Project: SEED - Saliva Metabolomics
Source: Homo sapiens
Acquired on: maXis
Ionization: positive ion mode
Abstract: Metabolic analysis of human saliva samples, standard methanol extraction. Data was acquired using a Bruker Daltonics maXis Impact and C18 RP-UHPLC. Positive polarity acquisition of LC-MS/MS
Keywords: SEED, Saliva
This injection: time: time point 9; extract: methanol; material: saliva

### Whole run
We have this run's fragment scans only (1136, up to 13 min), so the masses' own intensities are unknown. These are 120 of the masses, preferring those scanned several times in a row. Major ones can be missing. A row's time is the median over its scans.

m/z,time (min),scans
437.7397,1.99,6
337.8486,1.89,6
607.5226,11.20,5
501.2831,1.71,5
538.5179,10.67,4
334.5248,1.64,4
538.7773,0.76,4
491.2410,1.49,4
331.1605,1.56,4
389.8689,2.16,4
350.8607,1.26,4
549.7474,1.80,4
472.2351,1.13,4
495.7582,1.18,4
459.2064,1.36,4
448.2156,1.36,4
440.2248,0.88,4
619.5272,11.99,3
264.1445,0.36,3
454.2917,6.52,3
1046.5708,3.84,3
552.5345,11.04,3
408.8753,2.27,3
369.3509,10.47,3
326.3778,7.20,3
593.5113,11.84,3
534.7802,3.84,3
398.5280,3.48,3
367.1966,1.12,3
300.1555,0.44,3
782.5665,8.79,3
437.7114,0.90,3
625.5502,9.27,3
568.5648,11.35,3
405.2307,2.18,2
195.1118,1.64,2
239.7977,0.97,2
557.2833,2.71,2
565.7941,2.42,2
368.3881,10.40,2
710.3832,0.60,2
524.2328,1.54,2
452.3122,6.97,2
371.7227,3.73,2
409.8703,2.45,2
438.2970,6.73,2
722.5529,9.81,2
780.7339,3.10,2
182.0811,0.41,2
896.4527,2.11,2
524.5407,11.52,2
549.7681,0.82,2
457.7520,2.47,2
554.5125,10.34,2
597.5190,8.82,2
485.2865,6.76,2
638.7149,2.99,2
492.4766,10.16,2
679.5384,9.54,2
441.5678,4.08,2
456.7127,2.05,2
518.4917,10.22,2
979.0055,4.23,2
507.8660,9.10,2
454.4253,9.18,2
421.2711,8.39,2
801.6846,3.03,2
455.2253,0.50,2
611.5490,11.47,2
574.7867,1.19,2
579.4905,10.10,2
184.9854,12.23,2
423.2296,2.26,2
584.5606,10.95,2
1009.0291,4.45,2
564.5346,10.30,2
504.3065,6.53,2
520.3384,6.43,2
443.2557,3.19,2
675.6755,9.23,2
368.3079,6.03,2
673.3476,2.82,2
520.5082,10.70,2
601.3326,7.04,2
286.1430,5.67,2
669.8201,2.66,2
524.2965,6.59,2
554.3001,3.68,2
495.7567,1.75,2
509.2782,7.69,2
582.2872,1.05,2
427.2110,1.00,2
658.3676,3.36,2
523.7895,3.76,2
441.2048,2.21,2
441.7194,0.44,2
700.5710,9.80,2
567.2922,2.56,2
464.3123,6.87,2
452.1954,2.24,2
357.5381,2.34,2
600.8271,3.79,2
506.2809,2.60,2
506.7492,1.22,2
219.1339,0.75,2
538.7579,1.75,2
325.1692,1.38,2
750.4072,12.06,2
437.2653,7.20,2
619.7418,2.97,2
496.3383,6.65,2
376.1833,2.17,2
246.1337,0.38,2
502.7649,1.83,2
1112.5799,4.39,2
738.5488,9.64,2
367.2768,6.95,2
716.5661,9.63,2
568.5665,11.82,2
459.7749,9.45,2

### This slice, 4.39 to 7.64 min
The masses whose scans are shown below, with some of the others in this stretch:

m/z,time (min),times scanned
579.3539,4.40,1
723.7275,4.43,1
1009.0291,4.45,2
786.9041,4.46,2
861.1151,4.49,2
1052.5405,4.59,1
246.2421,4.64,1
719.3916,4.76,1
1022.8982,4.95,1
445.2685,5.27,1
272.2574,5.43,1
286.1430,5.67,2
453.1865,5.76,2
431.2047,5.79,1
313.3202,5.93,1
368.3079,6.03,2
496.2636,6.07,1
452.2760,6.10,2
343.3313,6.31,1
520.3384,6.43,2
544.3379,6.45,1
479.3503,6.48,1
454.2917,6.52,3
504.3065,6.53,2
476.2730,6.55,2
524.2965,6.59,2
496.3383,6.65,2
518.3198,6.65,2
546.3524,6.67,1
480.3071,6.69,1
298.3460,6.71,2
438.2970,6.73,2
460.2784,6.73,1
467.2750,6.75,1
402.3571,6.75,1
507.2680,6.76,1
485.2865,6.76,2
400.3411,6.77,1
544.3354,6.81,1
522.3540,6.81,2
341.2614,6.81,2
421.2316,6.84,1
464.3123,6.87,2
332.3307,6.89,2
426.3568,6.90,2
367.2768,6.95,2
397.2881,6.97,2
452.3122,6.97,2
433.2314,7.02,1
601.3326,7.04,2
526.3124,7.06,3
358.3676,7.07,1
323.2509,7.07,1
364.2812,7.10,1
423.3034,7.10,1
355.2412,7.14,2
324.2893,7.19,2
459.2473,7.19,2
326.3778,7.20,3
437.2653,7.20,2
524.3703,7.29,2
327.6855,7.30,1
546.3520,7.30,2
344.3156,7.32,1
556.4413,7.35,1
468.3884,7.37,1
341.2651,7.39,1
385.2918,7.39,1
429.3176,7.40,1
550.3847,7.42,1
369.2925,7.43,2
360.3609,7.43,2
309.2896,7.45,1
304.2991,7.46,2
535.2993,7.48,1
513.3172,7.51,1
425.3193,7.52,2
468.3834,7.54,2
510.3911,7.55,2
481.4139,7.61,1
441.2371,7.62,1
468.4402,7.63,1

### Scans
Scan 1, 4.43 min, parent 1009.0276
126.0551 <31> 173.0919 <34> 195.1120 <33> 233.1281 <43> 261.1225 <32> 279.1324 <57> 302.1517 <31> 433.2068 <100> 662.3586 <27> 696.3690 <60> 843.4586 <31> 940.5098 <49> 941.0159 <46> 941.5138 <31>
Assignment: Fragments with one fitting formula: 126.0551 C6H8NO2+. No confident formula. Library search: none.

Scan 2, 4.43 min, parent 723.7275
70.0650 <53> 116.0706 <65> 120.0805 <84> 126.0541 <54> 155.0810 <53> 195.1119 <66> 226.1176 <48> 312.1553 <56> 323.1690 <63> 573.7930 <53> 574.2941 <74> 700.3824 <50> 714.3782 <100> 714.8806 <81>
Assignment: Fragments with one fitting formula: 120.0805 C8H10N+, 116.0706 C5H10NO2+, 70.0650 C4H8N+. Possible markers: 120.0805 (phenylalanine immonium), 70.0650 (proline immonium). No confident formula. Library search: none.

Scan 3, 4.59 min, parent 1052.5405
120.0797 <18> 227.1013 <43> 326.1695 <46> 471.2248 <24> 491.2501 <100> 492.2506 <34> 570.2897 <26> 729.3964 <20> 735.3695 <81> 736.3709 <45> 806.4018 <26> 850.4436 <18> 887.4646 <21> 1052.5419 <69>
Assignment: Tentatively CC(NC(=O)C(NC(=O)C(N)Cc1ccccc1)C(C)C)C(=O)N1CCCC1C(=O)NC(Cc1ccccc1)C(=O)N1CCCC1C(=O)NC(CCC(=O)O)C(=O)NC(C(=O)NC(Cc1ccccc1)C(=O)O)C(C)C or a related isomer (C55H73N9O12, [M+H]+).

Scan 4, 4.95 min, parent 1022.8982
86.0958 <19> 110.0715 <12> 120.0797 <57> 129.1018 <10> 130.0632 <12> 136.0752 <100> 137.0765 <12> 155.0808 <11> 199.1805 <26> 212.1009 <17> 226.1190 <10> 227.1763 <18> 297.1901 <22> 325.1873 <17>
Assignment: Fragments with one fitting formula: 120.0797 C8H10N+, 86.0958 C5H12N+. Possible markers: 120.0797 (phenylalanine immonium), 86.0958 (leucine or isoleucine immonium). No confident formula. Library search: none.

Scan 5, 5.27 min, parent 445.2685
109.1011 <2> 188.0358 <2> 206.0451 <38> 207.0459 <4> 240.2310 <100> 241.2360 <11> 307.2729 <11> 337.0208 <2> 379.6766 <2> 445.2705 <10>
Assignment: Likely CCCCCCCCCCCC(=O)NCCC[N+](C)(C)CC(O)CS(=O)(=O)[O-] or a close isomer (C20H42N2O5S, [M+Na]+). Likely class: Fatty Acyls.

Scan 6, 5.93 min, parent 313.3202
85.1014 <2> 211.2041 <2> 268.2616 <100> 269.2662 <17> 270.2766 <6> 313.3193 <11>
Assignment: Neutral losses: C2H7N to 268.2616. Likely N-[3-(dimethylamino)propyl]tetradecanamide, CCCCCCCCCCCCCC(=O)NCCCN(C)C or a close isomer (C19H40N2O, [M+H]+). Likely class: Fatty Acyls.

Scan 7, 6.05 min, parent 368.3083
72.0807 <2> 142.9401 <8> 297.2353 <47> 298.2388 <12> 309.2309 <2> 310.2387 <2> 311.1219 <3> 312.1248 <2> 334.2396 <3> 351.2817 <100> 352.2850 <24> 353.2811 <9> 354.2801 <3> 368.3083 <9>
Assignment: Neutral losses: NH3 to 351.2817. Tentative formulas, best first: C21H42N3S+, score 0.73. If right, neutral C21H41N3S, [M+H]+. If C21H42N3S+: fragments: 351.2817 C21H39N2S+, 297.2353 C17H33N2S+. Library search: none.

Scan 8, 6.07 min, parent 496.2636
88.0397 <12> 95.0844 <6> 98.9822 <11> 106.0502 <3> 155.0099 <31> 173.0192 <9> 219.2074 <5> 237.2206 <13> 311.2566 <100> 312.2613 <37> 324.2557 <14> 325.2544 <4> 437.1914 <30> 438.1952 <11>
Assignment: Neutral losses: C3H9N to 437.1914. Assigned product ions: 437.1914 C19H34O9P+, 311.2566 C19H35O3+, 155.0099 C3H8O5P+. A weak lead: LPS 16:1, C22H42NO9P, [M+H]+.

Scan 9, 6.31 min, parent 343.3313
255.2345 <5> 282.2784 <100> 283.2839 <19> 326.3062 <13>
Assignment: Ion C20H43N2O2+, likely [M+H]+ of C20H42N2O2; structure open.

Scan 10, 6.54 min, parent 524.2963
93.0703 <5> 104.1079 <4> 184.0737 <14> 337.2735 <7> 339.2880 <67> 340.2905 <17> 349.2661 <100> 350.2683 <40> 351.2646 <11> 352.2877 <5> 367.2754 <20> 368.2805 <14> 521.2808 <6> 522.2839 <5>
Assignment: Fragment formulas: 368.2805 C21H38NO4+, 339.2880 C21H39O3+, 184.0737 C5H15NO4P+. Likely the lipid LPS 18:1 (C24H46NO9P, [M+H]+).

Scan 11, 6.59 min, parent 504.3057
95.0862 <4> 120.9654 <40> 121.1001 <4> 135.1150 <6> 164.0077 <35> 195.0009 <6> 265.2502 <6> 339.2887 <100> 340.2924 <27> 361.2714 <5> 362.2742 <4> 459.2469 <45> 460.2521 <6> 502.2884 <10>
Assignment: Neutral losses: C2H7N to 459.2469. Ion formula probably C25H47NO7P+. Likely class: Glycerophospholipids. This scan alone may not settle the call.

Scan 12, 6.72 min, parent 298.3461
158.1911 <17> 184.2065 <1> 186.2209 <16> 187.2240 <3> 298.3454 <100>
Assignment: The ion is C20H44N+. This scan alone may not settle the call.

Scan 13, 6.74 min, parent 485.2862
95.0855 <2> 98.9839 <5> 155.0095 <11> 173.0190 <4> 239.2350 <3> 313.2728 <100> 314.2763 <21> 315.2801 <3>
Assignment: Assigned ions: 313.2728 C19H37O3+, 239.2350 C16H31O+, 155.0095 C3H8O5P+. LPG 16:0, C22H45O9P, [M+H]+ (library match). Branching and the place of the chain on the backbone are not determined. Compound class: lysophosphatidylglycerol.

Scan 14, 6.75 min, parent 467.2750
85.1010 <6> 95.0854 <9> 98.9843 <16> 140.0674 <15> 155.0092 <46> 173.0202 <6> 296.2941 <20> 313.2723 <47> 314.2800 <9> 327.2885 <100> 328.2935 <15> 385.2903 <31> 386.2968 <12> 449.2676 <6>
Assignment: Fragment formulas: 327.2885 C20H39O3+, 313.2723 C19H37O3+. A weak lead: LPG 16:0, C22H45O9P, [M+H-H2O]+.

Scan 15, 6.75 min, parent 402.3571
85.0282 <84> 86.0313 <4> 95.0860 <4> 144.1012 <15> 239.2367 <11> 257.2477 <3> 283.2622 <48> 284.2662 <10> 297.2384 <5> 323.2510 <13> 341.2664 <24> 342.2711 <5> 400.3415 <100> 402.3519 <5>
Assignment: Ion formula probably C23H48NO4+. This scan alone may not settle the call.
Candidates, with the chance of each: 2-hexadecanoyloxyethyl-bis(2-hydroxyethyl)-methylazanium, CCCCCCCCCCCCCCCC(=O)OCC[N+](C)(CCO)CCO as [M]+ (9%) | CCCCCCCCCCCCCCCC(=O)OCCN(C)CCOCCO as [M+H]+ (in silico) (7%) | not listed (84%)

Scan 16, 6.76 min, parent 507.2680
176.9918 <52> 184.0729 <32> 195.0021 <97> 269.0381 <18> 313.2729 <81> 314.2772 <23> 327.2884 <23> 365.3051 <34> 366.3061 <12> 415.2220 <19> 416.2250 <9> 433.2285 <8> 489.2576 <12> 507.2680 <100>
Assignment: Elutes with scan 13, and together they fit one molecule, C22H45O9P, as [M+H]+ there and [M+Na]+ here. From this scan alone: Neutral losses: H2O to 489.2576. No confident formula. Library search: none.

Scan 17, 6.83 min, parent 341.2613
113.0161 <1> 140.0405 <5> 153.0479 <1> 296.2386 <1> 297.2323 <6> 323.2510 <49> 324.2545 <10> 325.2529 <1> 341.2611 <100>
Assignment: Neutral losses: H2O to 323.2510. Ion formula probably C19H37N2OS+.

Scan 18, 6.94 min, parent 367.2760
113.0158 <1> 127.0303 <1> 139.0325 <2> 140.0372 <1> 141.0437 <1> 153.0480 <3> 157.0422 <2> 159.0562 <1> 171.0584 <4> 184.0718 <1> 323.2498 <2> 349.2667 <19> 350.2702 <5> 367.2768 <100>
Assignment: Neutral losses: H2O to 349.2667. Fragments with one fitting formula: 141.0437 C9H5N2+. Tentative formulas, best first: C21H39N2OS+, score 0.14. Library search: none.

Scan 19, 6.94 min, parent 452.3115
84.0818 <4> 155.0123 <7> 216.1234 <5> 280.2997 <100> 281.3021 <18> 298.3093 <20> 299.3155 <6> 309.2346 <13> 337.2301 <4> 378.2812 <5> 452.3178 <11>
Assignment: A weak lead: LPE O-17:1, C22H46NO6P, [M+H]+.

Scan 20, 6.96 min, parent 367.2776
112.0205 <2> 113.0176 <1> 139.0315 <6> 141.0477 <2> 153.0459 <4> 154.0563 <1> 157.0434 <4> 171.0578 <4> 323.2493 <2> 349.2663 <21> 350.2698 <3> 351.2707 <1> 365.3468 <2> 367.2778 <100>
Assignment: Neutral losses: H2O to 349.2663. Tentative formulas, best first: C21H39N2OS+, score 0.21. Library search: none.

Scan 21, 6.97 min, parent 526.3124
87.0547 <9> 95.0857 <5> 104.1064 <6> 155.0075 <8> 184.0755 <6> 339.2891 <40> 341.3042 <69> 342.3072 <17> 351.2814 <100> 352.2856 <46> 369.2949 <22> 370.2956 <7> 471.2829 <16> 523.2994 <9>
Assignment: Likely the lipid LPS 18:0 (C24H48NO9P, [M+H]+).

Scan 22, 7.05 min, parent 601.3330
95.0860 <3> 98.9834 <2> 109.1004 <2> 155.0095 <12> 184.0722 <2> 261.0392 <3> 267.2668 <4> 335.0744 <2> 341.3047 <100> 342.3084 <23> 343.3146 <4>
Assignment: Peaks explained: 341.3047 C21H41O3+, 267.2668 C18H35O+, 155.0095 C3H8O5P+. Likely the lipid LPI 18:0 (C27H53O12P, [M+H]+).

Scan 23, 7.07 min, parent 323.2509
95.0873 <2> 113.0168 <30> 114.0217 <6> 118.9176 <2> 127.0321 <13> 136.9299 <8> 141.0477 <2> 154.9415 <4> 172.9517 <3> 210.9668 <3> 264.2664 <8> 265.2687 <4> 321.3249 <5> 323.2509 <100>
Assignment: Tentative formulas, best first: C19H35N2S+, score 0.62. If C19H35N2S+: fragment formulas: 264.2664 C18H34N+, 141.0477 C6H9N2S+, 127.0321 C5H7N2S+, 113.0168 C4H5N2S+. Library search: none.

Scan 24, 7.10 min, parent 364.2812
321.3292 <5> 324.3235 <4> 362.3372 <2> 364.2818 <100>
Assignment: The ion is C20H39NNaO3+. Another ion of the same compound would help confirm this.

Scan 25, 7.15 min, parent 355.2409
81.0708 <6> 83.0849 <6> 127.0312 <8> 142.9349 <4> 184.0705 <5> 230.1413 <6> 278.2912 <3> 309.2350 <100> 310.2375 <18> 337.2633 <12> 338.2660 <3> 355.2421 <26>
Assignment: Neutral losses: CH2O2 to 309.2350. Fragments with one fitting formula: 83.0849 C6H11+. Tentative formulas, best first: C19H35N2O2S+, score 0.25. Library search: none.

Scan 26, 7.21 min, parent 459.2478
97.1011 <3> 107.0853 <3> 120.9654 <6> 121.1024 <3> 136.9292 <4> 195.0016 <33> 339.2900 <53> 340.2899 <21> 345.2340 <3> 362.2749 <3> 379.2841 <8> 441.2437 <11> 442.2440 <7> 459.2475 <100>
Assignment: The ion is C21H41NaO7P+.

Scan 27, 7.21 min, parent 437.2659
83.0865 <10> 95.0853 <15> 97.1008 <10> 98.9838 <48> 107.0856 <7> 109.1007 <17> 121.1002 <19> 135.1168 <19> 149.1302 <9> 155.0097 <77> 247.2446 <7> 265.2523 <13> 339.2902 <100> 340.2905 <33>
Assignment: [M+H]+ of LPA 18:1, C21H41O7P; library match, given at the level the spectrum supports. Double-bond position and branching are not determined.

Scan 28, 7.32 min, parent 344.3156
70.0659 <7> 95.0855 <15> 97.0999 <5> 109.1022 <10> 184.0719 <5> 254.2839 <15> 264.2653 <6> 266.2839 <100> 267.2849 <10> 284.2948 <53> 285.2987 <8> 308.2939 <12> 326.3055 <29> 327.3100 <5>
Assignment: Lipid Cer 20:0;O2 (C20H41NO3, [M+H]+); chains and positions are not fixed.

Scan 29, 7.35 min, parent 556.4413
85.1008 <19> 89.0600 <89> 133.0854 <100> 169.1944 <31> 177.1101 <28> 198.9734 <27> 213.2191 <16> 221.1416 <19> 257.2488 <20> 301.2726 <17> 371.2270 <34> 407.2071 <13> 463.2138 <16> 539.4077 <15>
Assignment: Assigned ions: 371.2270 C16H35O9+, 133.0854 C6H13O3+, 89.0600 C4H9O2+. The ion is C28H62NO9+. Likely class: Organooxygen compounds.

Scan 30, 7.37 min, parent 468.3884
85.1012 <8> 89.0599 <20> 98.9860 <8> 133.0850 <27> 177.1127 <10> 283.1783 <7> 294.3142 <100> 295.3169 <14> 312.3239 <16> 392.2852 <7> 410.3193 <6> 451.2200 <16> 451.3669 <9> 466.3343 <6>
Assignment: Ion formula probably C24H54NO7+.

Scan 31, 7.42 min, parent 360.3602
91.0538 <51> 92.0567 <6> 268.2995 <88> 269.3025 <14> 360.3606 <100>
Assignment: Fragments: 268.2995 C18H38N+, 91.0538 C7H7+. [M]+ of C25H46N: Cetalkonium, CCCCCCCCCCCCCCCC[N+](C)(C)Cc1ccccc1, or an isomer much like it.

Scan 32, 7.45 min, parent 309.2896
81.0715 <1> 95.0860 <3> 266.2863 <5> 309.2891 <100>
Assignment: Ion C19H37N2O+, likely [M+H]+ of C19H36N2O; structure open.

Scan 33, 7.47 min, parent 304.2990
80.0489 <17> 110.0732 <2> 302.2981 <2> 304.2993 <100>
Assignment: The ion is C21H38N+. Likely class: Pyridines and derivatives.

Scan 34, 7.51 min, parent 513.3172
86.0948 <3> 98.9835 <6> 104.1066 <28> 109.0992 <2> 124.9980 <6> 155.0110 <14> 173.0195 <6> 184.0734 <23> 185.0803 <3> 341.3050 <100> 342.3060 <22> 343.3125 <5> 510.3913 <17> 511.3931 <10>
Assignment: Likely the lipid LPG 18:0 (C24H49O9P, [M+H]+).

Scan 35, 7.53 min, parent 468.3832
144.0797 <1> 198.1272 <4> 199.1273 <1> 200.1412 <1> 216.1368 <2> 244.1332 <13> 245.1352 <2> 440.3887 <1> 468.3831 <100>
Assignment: Tentative formulas, best first: C31H50NO2+, score 0.88. If right, neutral C31H49NO2, [M+H]+. If C31H50NO2+: peaks explained: 440.3887 C30H50NO+, 244.1332 C15H18NO2+, 216.1368 C14H18NO+, 198.1272 C14H16N+. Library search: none.

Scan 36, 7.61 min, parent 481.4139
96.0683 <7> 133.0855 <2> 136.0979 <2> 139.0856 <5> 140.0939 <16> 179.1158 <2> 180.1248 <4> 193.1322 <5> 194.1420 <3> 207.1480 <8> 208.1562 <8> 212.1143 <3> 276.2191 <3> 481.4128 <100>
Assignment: Tentative formulas, best first: C32H53N2O+, score 0.48. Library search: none.

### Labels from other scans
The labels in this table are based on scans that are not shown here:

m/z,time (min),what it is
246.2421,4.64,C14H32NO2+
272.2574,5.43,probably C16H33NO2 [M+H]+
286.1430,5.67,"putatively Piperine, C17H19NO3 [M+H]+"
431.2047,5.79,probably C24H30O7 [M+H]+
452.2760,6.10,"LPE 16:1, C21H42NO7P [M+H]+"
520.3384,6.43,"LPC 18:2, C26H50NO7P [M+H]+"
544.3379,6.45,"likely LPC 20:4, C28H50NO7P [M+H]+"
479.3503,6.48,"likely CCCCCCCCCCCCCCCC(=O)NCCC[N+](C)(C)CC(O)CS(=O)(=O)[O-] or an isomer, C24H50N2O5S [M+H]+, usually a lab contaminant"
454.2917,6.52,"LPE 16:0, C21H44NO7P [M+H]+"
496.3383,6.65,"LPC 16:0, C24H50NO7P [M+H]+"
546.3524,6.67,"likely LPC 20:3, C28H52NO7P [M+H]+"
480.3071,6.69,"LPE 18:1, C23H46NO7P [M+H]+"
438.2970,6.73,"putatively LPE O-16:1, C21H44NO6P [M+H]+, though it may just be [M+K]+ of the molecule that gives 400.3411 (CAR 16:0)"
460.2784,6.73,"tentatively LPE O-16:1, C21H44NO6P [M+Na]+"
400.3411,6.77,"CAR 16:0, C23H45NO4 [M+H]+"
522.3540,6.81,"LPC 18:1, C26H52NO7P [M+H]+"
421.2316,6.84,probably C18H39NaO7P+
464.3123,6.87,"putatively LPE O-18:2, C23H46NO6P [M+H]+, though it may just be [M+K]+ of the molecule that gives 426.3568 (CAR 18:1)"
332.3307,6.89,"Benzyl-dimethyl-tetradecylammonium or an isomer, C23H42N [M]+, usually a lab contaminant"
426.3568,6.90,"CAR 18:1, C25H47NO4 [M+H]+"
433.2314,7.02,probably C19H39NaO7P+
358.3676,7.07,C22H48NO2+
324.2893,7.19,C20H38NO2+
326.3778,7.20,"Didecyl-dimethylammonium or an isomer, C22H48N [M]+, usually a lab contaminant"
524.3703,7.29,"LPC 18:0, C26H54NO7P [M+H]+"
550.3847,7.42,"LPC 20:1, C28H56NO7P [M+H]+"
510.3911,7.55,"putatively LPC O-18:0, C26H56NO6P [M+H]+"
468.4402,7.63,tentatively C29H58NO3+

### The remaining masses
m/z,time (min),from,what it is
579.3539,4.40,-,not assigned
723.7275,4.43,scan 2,not assigned
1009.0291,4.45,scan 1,not assigned
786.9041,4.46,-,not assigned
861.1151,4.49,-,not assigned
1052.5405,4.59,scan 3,"tentatively CC(NC(=O)C(NC(=O)C(N)Cc1ccccc1)C(C)C)C(=O)N1CCCC1C(=O)NC(Cc1ccccc1)C(=O)N1CCCC1C(=O)NC(CCC(=O)O)C(=O)NC(C(=O)NC(Cc1ccccc1)C(=O)O)C(C)C or an isomer, C55H73N9O12 [M+H]+"
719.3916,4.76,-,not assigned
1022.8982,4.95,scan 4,not assigned
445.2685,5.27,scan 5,"likely CCCCCCCCCCCC(=O)NCCC[N+](C)(C)CC(O)CS(=O)(=O)[O-] or an isomer, C20H42N2O5S [M+Na]+, usually a lab contaminant"
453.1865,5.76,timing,probably [M+Na]+ of the molecule that gives 431.2047 (C24H30O7)
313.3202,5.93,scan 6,"likely N-[3-(dimethylamino)propyl]tetradecanamide or an isomer, C19H40N2O [M+H]+, usually a lab contaminant"
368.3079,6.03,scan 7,not assigned
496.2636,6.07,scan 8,"tentatively LPS 16:1, C22H42NO9P [M+H]+"
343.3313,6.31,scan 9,probably C20H42N2O2 [M+H]+
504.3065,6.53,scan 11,tentatively C25H47NO7P+
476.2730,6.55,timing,probably [M+Na]+ of the molecule that gives 454.2917 (LPE 16:0)
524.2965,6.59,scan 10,"likely LPS 18:1, C24H46NO9P [M+H]+"
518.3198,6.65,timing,probably [M+Na]+ of the molecule that gives 496.3383 (LPC 16:0)
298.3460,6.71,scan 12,probably C20H44N+
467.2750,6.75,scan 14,"tentatively LPG 16:0, C22H45O9P [M+H-H2O]+"
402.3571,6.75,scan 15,tentatively C23H48NO4+
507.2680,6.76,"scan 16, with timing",probably [M+Na]+ of the molecule that gives 485.2865 (putatively LPG 16:0)
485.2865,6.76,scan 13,"putatively LPG 16:0, C22H45O9P [M+H]+"
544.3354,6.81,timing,probably [M+Na]+ of the molecule that gives 522.3540 (LPC 18:1)
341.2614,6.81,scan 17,tentatively C19H37N2OS+
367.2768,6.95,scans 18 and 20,not assigned
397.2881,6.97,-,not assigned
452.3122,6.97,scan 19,"tentatively LPE O-17:1, C22H46NO6P [M+H]+"
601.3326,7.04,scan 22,"likely LPI 18:0, C27H53O12P [M+H]+"
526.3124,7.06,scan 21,"likely LPS 18:0, C24H48NO9P [M+H]+"
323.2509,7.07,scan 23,not assigned
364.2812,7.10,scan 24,probably C20H39NNaO3+
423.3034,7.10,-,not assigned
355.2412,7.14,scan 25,not assigned
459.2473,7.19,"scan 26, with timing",probably [M+Na]+ of the molecule that gives 437.2653 (putatively LPA 18:1)
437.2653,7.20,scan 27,"putatively LPA 18:1, C21H41O7P [M+H]+"
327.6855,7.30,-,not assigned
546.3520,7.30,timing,probably [M+Na]+ of the molecule that gives 524.3703 (LPC 18:0)
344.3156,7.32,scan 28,"Cer 20:0;O2, C20H41NO3 [M+H]+"
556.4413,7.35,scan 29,C28H62NO9+
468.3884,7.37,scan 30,tentatively C24H54NO7+
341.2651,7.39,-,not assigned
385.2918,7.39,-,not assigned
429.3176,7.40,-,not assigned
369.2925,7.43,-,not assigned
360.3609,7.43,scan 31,"Cetalkonium or an isomer, C25H46N [M]+, usually a lab contaminant"
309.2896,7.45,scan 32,probably C19H36N2O [M+H]+
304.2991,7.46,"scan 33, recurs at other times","C21H38N+ (perhaps background, or a peak's tail)"
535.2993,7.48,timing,probably [M+Na]+ of the molecule that gives 513.3172 (likely LPG 18:0)
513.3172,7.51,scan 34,"likely LPG 18:0, C24H49O9P [M+H]+"
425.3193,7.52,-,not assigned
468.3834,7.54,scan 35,not assigned
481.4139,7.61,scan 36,not assigned
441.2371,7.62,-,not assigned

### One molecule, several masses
- At 5.79 min, 2 masses probably come from one molecule, C24H30O7: 431.2047 [M+H]+ and 453.1865 [M+Na]+.
- At 6.52 min, 2 masses probably come from one molecule, LPE 16:0 (C21H44NO7P): 454.2917 [M+H]+ and 476.2730 [M+Na]+.
- At 6.65 min, 2 masses probably come from one molecule, LPC 16:0 (C24H50NO7P): 496.3383 [M+H]+ and 518.3198 [M+Na]+.
- At 6.76 min, 2 masses probably come from one molecule, putatively LPG 16:0 (C22H45O9P): 485.2865 [M+H]+ and 507.2680 [M+Na]+.
- At 6.81 min, 2 masses probably come from one molecule, LPC 18:1 (C26H52NO7P): 522.3540 [M+H]+ and 544.3354 [M+Na]+.
- At 7.20 min, 2 masses probably come from one molecule, putatively LPA 18:1 (C21H41O7P): 437.2653 [M+H]+ and 459.2473 [M+Na]+.
- At 7.29 min, 2 masses probably come from one molecule, LPC 18:0 (C26H54NO7P): 524.3703 [M+H]+ and 546.3520 [M+Na]+.
- At 7.51 min, 2 masses probably come from one molecule, likely LPG 18:0 (C24H49O9P): 513.3172 [M+H]+ and 535.2993 [M+Na]+.